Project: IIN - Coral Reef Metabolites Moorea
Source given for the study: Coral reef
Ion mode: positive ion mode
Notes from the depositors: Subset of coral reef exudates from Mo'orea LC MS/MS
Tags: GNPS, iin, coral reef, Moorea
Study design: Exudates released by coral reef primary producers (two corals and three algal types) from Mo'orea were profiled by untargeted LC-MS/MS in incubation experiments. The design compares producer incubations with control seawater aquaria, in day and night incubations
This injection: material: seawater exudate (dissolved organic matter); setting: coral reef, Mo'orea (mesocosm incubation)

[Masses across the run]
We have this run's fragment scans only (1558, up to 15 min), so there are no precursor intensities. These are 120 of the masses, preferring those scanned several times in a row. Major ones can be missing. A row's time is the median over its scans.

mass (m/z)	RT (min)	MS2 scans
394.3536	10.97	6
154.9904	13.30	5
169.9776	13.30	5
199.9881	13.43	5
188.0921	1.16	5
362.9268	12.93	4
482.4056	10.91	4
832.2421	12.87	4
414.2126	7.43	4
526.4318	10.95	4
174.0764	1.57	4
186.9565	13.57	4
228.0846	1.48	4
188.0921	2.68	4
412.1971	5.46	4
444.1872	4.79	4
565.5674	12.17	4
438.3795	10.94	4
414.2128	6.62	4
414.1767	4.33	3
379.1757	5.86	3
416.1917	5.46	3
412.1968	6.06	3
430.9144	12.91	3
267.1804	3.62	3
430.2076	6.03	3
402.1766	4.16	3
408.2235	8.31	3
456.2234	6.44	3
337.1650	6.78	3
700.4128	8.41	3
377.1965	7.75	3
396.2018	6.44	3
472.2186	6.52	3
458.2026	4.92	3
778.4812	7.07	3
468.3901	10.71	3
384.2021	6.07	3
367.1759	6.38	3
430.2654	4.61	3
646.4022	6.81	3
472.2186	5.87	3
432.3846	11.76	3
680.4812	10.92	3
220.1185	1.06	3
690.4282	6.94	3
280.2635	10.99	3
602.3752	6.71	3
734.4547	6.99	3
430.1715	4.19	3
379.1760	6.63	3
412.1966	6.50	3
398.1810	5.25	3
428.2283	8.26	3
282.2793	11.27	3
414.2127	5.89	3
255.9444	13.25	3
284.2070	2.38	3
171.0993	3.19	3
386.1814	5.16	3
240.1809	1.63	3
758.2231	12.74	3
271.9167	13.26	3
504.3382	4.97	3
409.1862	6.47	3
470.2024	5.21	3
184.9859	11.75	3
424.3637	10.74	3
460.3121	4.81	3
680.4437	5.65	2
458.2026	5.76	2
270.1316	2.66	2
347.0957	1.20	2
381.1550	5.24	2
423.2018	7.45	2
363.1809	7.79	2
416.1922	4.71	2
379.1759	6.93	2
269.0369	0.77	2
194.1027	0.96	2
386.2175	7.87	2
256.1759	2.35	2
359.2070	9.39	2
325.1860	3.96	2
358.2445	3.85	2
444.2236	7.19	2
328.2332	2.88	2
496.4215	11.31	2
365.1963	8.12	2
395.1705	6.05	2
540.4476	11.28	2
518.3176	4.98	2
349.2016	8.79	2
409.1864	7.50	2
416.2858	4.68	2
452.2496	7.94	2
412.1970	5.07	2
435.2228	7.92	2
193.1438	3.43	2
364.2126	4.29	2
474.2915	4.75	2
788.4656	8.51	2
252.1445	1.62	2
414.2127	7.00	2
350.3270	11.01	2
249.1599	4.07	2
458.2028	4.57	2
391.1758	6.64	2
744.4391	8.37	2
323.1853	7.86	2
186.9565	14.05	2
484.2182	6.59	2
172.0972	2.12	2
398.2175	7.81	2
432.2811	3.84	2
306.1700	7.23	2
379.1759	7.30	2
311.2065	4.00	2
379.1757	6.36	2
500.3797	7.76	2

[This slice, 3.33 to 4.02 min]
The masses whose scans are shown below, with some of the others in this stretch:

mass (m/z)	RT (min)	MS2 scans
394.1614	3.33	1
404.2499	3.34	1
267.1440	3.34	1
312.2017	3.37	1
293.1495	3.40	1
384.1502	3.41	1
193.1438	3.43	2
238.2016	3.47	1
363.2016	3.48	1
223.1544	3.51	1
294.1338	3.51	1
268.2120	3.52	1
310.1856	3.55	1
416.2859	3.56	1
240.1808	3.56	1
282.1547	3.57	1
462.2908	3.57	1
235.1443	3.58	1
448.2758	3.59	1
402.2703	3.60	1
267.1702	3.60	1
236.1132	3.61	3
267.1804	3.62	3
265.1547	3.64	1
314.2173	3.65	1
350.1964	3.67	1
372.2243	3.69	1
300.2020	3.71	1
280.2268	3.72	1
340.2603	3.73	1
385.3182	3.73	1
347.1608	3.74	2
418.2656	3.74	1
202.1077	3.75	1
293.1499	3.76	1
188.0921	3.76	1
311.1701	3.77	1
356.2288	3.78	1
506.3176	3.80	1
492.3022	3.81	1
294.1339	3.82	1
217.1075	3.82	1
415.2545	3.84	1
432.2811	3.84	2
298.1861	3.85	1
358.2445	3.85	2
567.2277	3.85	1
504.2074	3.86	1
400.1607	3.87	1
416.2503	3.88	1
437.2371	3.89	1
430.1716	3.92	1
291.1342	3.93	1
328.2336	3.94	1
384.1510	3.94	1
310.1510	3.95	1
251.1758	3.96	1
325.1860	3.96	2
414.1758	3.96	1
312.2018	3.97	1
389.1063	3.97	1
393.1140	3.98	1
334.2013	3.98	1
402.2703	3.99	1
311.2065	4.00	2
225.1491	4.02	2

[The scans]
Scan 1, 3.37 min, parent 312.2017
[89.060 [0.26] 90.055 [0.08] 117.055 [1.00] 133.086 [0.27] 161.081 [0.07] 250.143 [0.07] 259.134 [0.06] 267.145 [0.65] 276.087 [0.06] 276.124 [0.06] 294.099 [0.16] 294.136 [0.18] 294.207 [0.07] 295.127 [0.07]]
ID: Ion C13H30NO7+, likely [M+NH4]+ of C13H26O7; structure open. (p = 0.73).
Peak formulas, by exact mass:
m/z 267.145 C11H23O7+ (loss of C2H7N)
m/z 161.081 C7H13O4+
m/z 133.086 C6H13O3+ (loss of C7H17NO4)
m/z 117.055 C5H9O3+
m/z 89.060 C4H9O2+

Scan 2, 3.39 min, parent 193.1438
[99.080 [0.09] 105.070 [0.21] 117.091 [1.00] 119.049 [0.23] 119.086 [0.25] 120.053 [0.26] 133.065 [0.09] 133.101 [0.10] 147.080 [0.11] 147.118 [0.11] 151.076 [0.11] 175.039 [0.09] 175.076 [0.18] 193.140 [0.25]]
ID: Ion C9H21O4+, likely [M+H]+ of C9H20O4; structure open.

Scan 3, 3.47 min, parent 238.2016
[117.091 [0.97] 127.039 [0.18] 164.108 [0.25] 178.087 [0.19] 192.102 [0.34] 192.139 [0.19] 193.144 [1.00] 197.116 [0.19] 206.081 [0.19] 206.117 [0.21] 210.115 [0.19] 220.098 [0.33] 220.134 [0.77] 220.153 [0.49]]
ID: Ion formula probably C11H28NO4+.

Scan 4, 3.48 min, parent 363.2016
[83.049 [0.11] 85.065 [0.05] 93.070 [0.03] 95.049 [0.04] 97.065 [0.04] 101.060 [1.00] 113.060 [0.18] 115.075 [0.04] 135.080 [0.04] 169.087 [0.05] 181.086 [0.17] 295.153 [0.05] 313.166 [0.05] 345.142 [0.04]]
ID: Ion formula probably C17H31O8+. This ion alone may not settle the call. (p = 0.54).
Peak formulas, by exact mass:
m/z 313.166 C16H25O6+
m/z 295.153 C16H23O5+
m/z 181.086 C10H13O3+
m/z 169.087 C9H13O3+ (loss of C8H18O5)
m/z 115.075 C6H11O2+
m/z 113.060 C6H9O2+
m/z 101.060 C5H9O2+
m/z 97.065 C6H9O+
m/z 95.049 C6H7O+
m/z 85.065 C5H9O+
m/z 83.049 C5H7O+

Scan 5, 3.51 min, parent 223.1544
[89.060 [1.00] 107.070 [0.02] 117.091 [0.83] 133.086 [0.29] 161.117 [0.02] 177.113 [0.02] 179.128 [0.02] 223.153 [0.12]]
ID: [M+H]+ of C10H22O5; best candidate, uncertain: 3,6,9,12-Tetraoxatetradecan-1-ol, CCOCCOCCOCCOCCO. (p = 0.56). Class: Organooxygen compounds.
Structure candidates for C10H22O5 [M+H]+, most likely first:
3,6,9,12-Tetraoxatetradecan-1-ol, CCOCCOCCOCCOCCO: 0.56
not listed: 0.44
Peak formulas, by exact mass:
m/z 223.153 C10H23O5+ precursor
m/z 133.086 C6H13O3+ (loss of C4H10O2)
m/z 117.091 C6H13O2+ (loss of C4H10O3)
m/z 89.060 C4H9O2+ (loss of C6H14O3)

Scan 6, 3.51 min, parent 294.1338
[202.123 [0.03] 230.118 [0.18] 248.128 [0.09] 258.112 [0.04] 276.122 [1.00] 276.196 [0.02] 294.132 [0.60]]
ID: Ion C15H20NO5+, likely [M+H]+ of C15H19NO5; structure open.

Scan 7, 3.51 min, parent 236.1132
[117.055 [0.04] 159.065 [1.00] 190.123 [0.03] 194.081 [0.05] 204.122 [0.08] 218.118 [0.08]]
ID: [M+NH4]+ of C9H14O6, probably triacetin, CC(=O)OCC(COC(C)=O)OC(C)=O. (p = 0.81).
Structure candidates for C9H14O6 [M+NH4]+, most likely first:
triacetin, CC(=O)OCC(COC(C)=O)OC(C)=O: 0.81
1,1-diacetyloxypropan-2-yl acetate, CC(=O)OC(C)C(OC(C)=O)OC(C)=O: 0.04
not listed: 0.15
Peak formulas, by exact mass:
m/z 159.065 C7H11O4+ (loss of C2H7NO2)
m/z 117.055 C5H9O3+ (loss of C4H9NO3)

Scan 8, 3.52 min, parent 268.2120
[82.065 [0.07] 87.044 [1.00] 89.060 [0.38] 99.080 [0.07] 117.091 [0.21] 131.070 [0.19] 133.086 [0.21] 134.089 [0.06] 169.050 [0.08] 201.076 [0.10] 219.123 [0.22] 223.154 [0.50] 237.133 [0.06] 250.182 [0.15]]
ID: Ion C12H30NO5+, likely [M+NH4]+ of C12H26O5; structure open. (p = 0.84).
Peak formulas, by exact mass:
m/z 223.154 C10H23O5+ (loss of C2H7N)
m/z 133.086 C6H13O3+
m/z 131.070 C6H11O3+
m/z 117.091 C6H13O2+
m/z 99.080 C6H11O+
m/z 89.060 C4H9O2+
m/z 87.044 C4H7O2+

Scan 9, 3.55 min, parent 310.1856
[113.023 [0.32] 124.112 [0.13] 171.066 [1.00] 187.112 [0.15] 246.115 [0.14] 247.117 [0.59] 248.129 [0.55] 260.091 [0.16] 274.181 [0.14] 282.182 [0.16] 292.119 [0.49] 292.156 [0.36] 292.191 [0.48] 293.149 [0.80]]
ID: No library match. No formula scored well.

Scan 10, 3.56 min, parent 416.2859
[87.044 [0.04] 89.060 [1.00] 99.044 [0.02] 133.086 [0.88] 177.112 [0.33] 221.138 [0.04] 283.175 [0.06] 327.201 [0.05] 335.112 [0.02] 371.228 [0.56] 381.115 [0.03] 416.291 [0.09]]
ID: Ion C18H42NO9+, likely [M+NH4]+ of C18H38O9; structure open. (p = 0.84). Class: Organooxygen compounds.
Structure candidates for C18H38O9 [M+NH4]+, most likely first:
3,6,9,12,15,18,21,24-octaoxahexacosan-1-ol, CCOCCOCCOCCOCCOCCOCCOCCOCCO: 0.41
not listed: 0.59
Peak formulas, by exact mass:
m/z 416.291 C18H42NO9+ precursor
m/z 371.228 C16H35O9+ (loss of C2H7N)
m/z 327.201 C14H31O8+ (loss of C4H11NO)
m/z 283.175 C12H27O7+ (loss of C6H15NO2)
m/z 221.138 C10H21O5+
m/z 177.112 C8H17O4+
m/z 133.086 C6H13O3+
m/z 89.060 C4H9O2+

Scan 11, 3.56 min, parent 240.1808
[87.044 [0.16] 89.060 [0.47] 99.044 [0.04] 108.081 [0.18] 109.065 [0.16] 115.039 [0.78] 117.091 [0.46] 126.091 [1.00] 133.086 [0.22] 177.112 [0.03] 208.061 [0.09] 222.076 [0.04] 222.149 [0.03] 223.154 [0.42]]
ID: Appears at about the same time as scan 5, and together they fit one molecule, C10H22O5, as [M+H]+ there and [M+NH4]+ here. That would make the ion C10H26NO5+.
Peak formulas, by exact mass:
m/z 223.154 C10H23O5+ (loss of NH3)
m/z 126.091 C7H12NO+
m/z 117.091 C6H13O2+
m/z 115.039 C5H7O3+
m/z 109.065 C7H9O+
m/z 108.081 C7H10N+
m/z 99.044 C5H7O2+
m/z 89.060 C4H9O2+
m/z 87.044 C4H7O2+

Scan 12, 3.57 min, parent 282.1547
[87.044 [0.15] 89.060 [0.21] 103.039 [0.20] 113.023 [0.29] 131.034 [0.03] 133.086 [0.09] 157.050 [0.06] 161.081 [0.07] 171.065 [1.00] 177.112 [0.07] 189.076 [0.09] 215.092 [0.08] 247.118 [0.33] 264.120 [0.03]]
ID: Ion C11H24NO7+, likely [M+NH4]+ of C11H20O7; structure open. (p = 0.87).
Peak formulas, by exact mass:
m/z 247.118 C11H19O6+ (loss of H2O + NH3)
m/z 215.092 C10H15O5+
m/z 189.076 C8H13O5+
m/z 177.112 C8H17O4+ (loss of C3H7NO3)
m/z 171.065 C8H11O4+
m/z 161.081 C7H13O4+ (loss of C4H11NO3)
m/z 133.086 C6H13O3+ (loss of C5H11NO4)
m/z 113.023 C5H5O3+
m/z 103.039 C4H7O3+ (loss of C7H17NO4)
m/z 89.060 C4H9O2+ (loss of C7H15NO5)
m/z 87.044 C4H7O2+ (loss of C7H17NO5)

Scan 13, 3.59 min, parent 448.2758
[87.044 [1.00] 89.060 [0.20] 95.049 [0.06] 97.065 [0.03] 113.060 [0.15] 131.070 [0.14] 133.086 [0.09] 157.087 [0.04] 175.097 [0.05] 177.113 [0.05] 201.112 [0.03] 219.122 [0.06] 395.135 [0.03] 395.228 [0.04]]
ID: Ion formula probably C18H42NO11+. (p = 0.66).
Peak formulas, by exact mass:
m/z 177.113 C8H17O4+
m/z 175.097 C8H15O4+
m/z 157.087 C8H13O3+
m/z 133.086 C6H13O3+
m/z 131.070 C6H11O3+
m/z 113.060 C6H9O2+
m/z 95.049 C6H7O+
m/z 89.060 C4H9O2+
m/z 87.044 C4H7O2+

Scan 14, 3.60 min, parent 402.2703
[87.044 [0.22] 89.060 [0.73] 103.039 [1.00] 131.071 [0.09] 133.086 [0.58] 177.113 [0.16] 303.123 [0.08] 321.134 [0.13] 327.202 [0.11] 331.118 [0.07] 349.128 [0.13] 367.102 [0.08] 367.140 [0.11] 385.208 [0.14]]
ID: [M+NH4]+ of C17H36O9; best candidate, uncertain: COCCOCCOCCOCCOCCOCCOCCOCCO. (p = 0.53).
Structure candidates for C17H36O9 [M+NH4]+, most likely first:
COCCOCCOCCOCCOCCOCCOCCOCCO: 0.53
not listed: 0.47
Peak formulas, by exact mass:
m/z 327.202 C14H31O8+ (loss of C3H9NO)
m/z 177.113 C8H17O4+
m/z 133.086 C6H13O3+
m/z 131.071 C6H11O3+
m/z 103.039 C4H7O3+
m/z 89.060 C4H9O2+
m/z 87.044 C4H7O2+

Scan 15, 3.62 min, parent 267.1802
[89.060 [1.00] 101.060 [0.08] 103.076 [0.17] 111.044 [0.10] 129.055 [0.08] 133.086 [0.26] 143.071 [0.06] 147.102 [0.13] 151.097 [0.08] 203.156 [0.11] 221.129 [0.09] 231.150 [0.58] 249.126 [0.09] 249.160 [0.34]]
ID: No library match. No formula scored well. Fragments with one fitting formula: 151.097 C6H15O4+, 147.102 C7H15O3+, 133.086 C6H13O3+, 103.076 C5H11O2+, 89.060 C4H9O2+. Often a marker: 133.086 (polyethylene glycol unit), 89.060 (polyethylene glycol unit); isomers are possible.

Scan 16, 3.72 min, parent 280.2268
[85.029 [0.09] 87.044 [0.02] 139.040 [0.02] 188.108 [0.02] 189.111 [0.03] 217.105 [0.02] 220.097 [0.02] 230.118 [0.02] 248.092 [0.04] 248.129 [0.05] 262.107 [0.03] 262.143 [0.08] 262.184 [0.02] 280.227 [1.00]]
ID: Ion formula probably C17H30NO2+. The call may need more than this one scan.

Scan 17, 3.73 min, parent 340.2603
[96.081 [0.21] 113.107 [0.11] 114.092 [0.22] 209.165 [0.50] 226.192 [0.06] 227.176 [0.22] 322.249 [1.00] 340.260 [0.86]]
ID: [M+H]+ of C18H33N3O3, probably O=C1CCCCCNC(=O)CCCCCNC(=O)CCCCCN1. (p = 0.75). Class: Lactams.
Structure candidates for C18H33N3O3 [M+H]+, most likely first:
O=C1CCCCCNC(=O)CCCCCNC(=O)CCCCCN1: 0.75
not listed: 0.25
Peak formulas, by exact mass:
m/z 340.260 C18H34N3O3+ precursor
m/z 322.249 C18H32N3O2+ (loss of H2O)
m/z 227.176 C12H23N2O2+ (loss of C6H11NO)
m/z 226.192 C12H24N3O+ (loss of C6H10O2)
m/z 209.165 C12H21N2O+ (loss of C6H13NO2)
m/z 114.092 C6H12NO+
m/z 113.107 C6H13N2+
m/z 96.081 C6H10N+

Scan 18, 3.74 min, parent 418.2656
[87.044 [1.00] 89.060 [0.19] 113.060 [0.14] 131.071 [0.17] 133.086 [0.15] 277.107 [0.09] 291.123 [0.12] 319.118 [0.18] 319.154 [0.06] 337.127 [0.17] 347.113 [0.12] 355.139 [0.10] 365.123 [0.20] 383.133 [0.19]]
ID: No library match. No formula scored well. Fragments with one fitting formula: 133.086 C6H13O3+, 131.071 C6H11O3+, 113.060 C6H9O2+, 89.060 C4H9O2+, 87.044 C4H7O2+. Often a marker: 133.086 (polyethylene glycol unit), 89.060 (polyethylene glycol unit); isomers are possible.

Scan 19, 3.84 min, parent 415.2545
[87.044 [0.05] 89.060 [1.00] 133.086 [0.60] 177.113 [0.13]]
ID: Nonaethylene glycol, OCCOCCOCCOCCOCCOCCOCCOCCOCCO; C18H38O10, [M+H]+. No standard was run. (p = 0.92). Class: Organooxygen compounds.
Structure candidates for C18H38O10 [M+H]+, most likely first:
Nonaethylene glycol, OCCOCCOCCOCCOCCOCCOCCOCCOCCO: 0.92
not listed: 0.08
Peak formulas, by exact mass:
m/z 177.113 C8H17O4+ (piece *CCOCCOCCOCCO)
m/z 133.086 C6H13O3+ (piece *CCOCCOCCO)
m/z 89.060 C4H9O2+ (piece *CCOCCO)
m/z 87.044 C4H7O2+

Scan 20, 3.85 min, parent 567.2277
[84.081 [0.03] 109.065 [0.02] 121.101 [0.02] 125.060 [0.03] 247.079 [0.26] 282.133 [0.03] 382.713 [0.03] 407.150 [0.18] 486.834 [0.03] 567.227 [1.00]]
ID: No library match. Formula candidates: C29H35N4O6S+ 0.10. Fragments with one fitting formula: 125.060 C7H9O2+, 121.101 C9H13+, 109.065 C7H9O+, 84.081 C5H10N+.

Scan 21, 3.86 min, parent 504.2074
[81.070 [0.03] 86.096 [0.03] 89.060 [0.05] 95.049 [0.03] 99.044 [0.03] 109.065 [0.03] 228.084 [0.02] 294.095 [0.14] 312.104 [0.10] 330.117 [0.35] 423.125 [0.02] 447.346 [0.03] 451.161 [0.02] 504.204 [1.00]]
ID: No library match. No formula scored well. Fragments with one fitting formula: 109.065 C7H9O+, 99.044 C5H7O2+, 95.049 C6H7O+, 89.060 C4H9O2+, 86.096 C5H12N+, 81.070 C6H9+. Often a marker: 89.060 (polyethylene glycol unit); isomers are possible.

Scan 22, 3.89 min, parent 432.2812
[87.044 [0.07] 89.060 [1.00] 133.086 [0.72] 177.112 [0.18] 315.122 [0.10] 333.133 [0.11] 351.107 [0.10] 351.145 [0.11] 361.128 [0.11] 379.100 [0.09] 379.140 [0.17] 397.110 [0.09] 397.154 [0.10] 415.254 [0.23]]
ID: Elutes with scan 19, and together they fit one molecule, C18H38O10, as [M+H]+ there and [M+NH4]+ here. [M+NH4]+ of C18H38O10; probably Nonaethylene glycol, OCCOCCOCCOCCOCCOCCOCCOCCOCCO or a near isomer. (p = 0.83). Class: Organooxygen compounds.
Structure candidates for C18H38O10 [M+NH4]+, most likely first:
Nonaethylene glycol, OCCOCCOCCOCCOCCOCCOCCOCCOCCO: 0.46
not listed: 0.54
Peak formulas, by exact mass:
m/z 415.254 C18H39O10+ (loss of NH3)
m/z 177.112 C8H17O4+
m/z 133.086 C6H13O3+
m/z 89.060 C4H9O2+
m/z 87.044 C4H7O2+

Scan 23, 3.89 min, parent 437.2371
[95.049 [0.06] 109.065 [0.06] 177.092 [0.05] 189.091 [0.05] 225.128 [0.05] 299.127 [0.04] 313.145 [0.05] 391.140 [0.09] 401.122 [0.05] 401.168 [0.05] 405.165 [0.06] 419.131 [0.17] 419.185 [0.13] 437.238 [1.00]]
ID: Elutes with scan 19, and the two masses fit one molecule, C18H38O10, as [M+H]+ there and [M+Na]+ here. Without that clue: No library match. No formula scored well. Fragments with one fitting formula: 109.065 C7H9O+, 95.049 C6H7O+.

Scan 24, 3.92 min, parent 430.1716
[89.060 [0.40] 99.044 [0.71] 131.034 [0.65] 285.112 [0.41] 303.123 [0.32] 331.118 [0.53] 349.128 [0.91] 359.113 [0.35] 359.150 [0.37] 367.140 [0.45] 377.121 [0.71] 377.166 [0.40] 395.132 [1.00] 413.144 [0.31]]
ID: Ion C19H28NO10+, likely [M+NH4]+ of C19H24O10; structure open. (p = 0.94).
Peak formulas, by exact mass:
m/z 413.144 C19H25O10+ (loss of NH3)
m/z 367.140 C18H23O8+ (loss of CH5NO2)
m/z 359.113 C19H19O7+
m/z 349.128 C18H21O7+
m/z 331.118 C18H19O6+
m/z 303.123 C17H19O5+
m/z 285.112 C17H17O4+
m/z 131.034 C5H7O4+
m/z 99.044 C5H7O2+
m/z 89.060 C4H9O2+

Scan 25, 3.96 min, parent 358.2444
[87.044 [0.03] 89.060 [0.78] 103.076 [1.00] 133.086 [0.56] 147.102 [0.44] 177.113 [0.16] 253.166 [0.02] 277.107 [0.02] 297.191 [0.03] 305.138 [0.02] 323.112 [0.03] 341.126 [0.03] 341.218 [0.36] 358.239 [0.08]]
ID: [M+NH4]+ of C15H32O8, probably COCCOCCOCCOCCOCCOCCOCCO. (p = 0.76). Class: Organooxygen compounds.
Structure candidates for C15H32O8 [M+NH4]+, most likely first:
COCCOCCOCCOCCOCCOCCOCCO: 0.76
not listed: 0.24
Peak formulas, by exact mass:
m/z 341.218 C15H33O8+ (loss of NH3)
m/z 177.113 C8H17O4+
m/z 147.102 C7H15O3+ (piece *CCOCCOCCOC)
m/z 133.086 C6H13O3+
m/z 103.076 C5H11O2+ (piece *CCOCCOC)
m/z 89.060 C4H9O2+

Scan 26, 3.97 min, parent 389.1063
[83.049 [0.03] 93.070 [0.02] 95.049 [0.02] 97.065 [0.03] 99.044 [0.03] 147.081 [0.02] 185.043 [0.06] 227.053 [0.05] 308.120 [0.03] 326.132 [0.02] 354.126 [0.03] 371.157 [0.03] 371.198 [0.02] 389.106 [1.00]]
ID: Ion C14H22NaO11+, likely [M+Na]+ of C14H22O11; structure open. This ion alone may not settle the call. (p = 0.85).
Peak formulas, by exact mass:
m/z 389.106 C14H22NaO11+ precursor
m/z 227.053 C8H12NaO6+ (loss of C6H10O5)
m/z 185.043 C6H10NaO5+
m/z 147.081 C10H11O+
m/z 99.044 C5H7O2+
m/z 97.065 C6H9O+
m/z 95.049 C6H7O+
m/z 93.070 C7H9+
m/z 83.049 C5H7O+

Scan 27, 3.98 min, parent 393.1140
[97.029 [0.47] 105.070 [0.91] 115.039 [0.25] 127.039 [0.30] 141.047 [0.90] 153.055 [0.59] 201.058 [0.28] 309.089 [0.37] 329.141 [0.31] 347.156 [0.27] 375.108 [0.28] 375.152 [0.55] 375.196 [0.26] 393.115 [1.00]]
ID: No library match. No formula scored well. Fragments with one fitting formula: 153.055 C8H9O3+, 127.039 C6H7O3+, 115.039 C5H7O3+, 105.070 C8H9+, 97.029 C5H5O2+.

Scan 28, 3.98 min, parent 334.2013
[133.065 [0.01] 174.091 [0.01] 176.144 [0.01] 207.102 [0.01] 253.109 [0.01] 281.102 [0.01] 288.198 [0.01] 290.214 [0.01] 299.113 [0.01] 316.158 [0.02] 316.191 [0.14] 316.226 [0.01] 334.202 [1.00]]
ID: Ion C19H28NO4+, likely [M+H]+ of C19H27NO4; structure open. (p = 0.85).
Peak formulas, by exact mass:
m/z 334.202 C19H28NO4+ precursor
m/z 316.191 C19H26NO3+ (loss of H2O)
m/z 176.144 C12H18N+ (loss of C7H10O4)
m/z 174.091 C11H12NO+ (loss of C8H16O3)
m/z 133.065 C9H9O+

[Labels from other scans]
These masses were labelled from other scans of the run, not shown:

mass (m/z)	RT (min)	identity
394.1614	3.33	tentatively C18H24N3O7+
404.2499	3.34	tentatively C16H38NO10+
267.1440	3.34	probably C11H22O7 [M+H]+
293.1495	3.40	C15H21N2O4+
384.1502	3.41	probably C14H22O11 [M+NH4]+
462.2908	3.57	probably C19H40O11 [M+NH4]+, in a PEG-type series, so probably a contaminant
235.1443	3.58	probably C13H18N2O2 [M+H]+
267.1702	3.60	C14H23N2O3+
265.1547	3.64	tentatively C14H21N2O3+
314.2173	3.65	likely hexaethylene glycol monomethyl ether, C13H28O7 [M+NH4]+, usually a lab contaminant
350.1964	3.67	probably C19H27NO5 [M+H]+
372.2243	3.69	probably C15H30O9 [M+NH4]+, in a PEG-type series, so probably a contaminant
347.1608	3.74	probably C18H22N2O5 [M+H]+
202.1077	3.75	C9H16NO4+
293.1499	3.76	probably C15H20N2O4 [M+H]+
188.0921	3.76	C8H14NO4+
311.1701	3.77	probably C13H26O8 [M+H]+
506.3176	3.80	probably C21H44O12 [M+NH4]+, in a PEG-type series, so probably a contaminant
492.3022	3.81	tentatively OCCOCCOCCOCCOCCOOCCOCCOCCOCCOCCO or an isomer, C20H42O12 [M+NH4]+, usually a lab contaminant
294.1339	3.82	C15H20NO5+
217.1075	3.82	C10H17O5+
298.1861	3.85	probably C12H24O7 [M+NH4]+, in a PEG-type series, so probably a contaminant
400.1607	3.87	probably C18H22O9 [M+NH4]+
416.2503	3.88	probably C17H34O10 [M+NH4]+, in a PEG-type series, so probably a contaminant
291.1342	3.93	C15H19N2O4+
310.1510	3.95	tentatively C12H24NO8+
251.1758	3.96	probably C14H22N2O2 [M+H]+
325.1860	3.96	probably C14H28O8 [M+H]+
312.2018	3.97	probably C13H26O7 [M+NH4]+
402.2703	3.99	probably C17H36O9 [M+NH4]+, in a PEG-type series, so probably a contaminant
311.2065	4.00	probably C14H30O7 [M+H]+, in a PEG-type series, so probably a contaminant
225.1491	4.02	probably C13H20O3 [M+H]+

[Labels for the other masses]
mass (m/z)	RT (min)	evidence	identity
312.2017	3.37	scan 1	probably C13H26O7 [M+NH4]+
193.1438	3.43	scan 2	probably C9H20O4 [M+H]+
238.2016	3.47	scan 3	tentatively C11H28NO4+
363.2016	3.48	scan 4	tentatively C17H31O8+
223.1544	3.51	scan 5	tentatively 3,6,9,12-Tetraoxatetradecan-1-ol, C10H22O5 [M+H]+, usually a lab contaminant
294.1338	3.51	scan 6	probably C15H19NO5 [M+H]+
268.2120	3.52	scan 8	probably C12H26O5 [M+NH4]+
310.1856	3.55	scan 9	unlabelled
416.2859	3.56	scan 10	probably C18H38O9 [M+NH4]+, in a PEG-type series, so probably a contaminant
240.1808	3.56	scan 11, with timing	probably [M+NH4]+ of the molecule that gives 223.1544 (tentatively 3,6,9,12-Tetraoxatetradecan-1-ol), usually a lab contaminant
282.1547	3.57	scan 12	probably C11H20O7 [M+NH4]+
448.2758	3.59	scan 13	tentatively C18H42NO11+
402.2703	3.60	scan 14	tentatively COCCOCCOCCOCCOCCOCCOCCOCCO, C17H36O9 [M+NH4]+, usually a lab contaminant
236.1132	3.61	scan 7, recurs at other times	likely triacetin, C9H14O6 [M+NH4]+ (perhaps background, or a peak's tail)
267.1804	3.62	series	likely an ethoxylated polymer, one of a series 44.026 Da apart in neutral mass
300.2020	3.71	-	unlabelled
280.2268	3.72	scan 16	tentatively C17H30NO2+
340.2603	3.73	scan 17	likely O=C1CCCCCNC(=O)CCCCCNC(=O)CCCCCN1, C18H33N3O3 [M+H]+, usually a lab contaminant
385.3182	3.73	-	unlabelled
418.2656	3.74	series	likely an ethoxylated polymer, one of a series 44.026 Da apart in neutral mass
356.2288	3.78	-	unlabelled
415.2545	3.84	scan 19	Nonaethylene glycol, C18H38O10 [M+H]+, usually a lab contaminant
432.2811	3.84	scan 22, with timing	probably [M+NH4]+ of the molecule that gives 415.2545 (Nonaethylene glycol), usually a lab contaminant
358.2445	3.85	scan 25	likely COCCOCCOCCOCCOCCOCCOCCO, C15H32O8 [M+NH4]+, usually a lab contaminant
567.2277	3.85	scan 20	unlabelled
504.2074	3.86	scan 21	unlabelled
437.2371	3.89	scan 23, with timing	probably [M+Na]+ of the molecule that gives 415.2545 (Nonaethylene glycol), usually a lab contaminant
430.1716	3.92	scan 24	probably C19H24O10 [M+NH4]+
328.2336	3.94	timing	probably [M+NH4]+ of the molecule that gives 311.2065 (C14H30O7), in a PEG-type series, so probably a contaminant
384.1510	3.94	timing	probably [M+NH4]+ of the molecule that gives 389.1063 (C14H22O11)
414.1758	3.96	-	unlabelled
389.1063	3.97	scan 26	probably C14H22O11 [M+Na]+
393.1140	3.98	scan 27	unlabelled
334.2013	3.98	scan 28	probably C19H27NO4 [M+H]+

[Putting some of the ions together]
- At 3.51 min, 2 masses probably come from one molecule, tentatively 3,6,9,12-Tetraoxatetradecan-1-ol (C10H22O5), usually a lab contaminant: 223.1544 [M+H]+ and 240.1808 [M+NH4]+.
- At 3.84 min, 3 masses probably come from one molecule, Nonaethylene glycol (C18H38O10), usually a lab contaminant: 415.2545 [M+H]+, 437.2371 [M+Na]+ and 432.2811 [M+NH4]+.
- At 3.97 min, 2 masses probably come from one molecule, C14H22O11: 389.1063 [M+Na]+ and 384.1510 [M+NH4]+.
- At 4.00 min, 2 masses probably come from one molecule, C14H30O7, in a PEG-type series, so probably a contaminant: 311.2065 [M+H]+ and 328.2336 [M+NH4]+.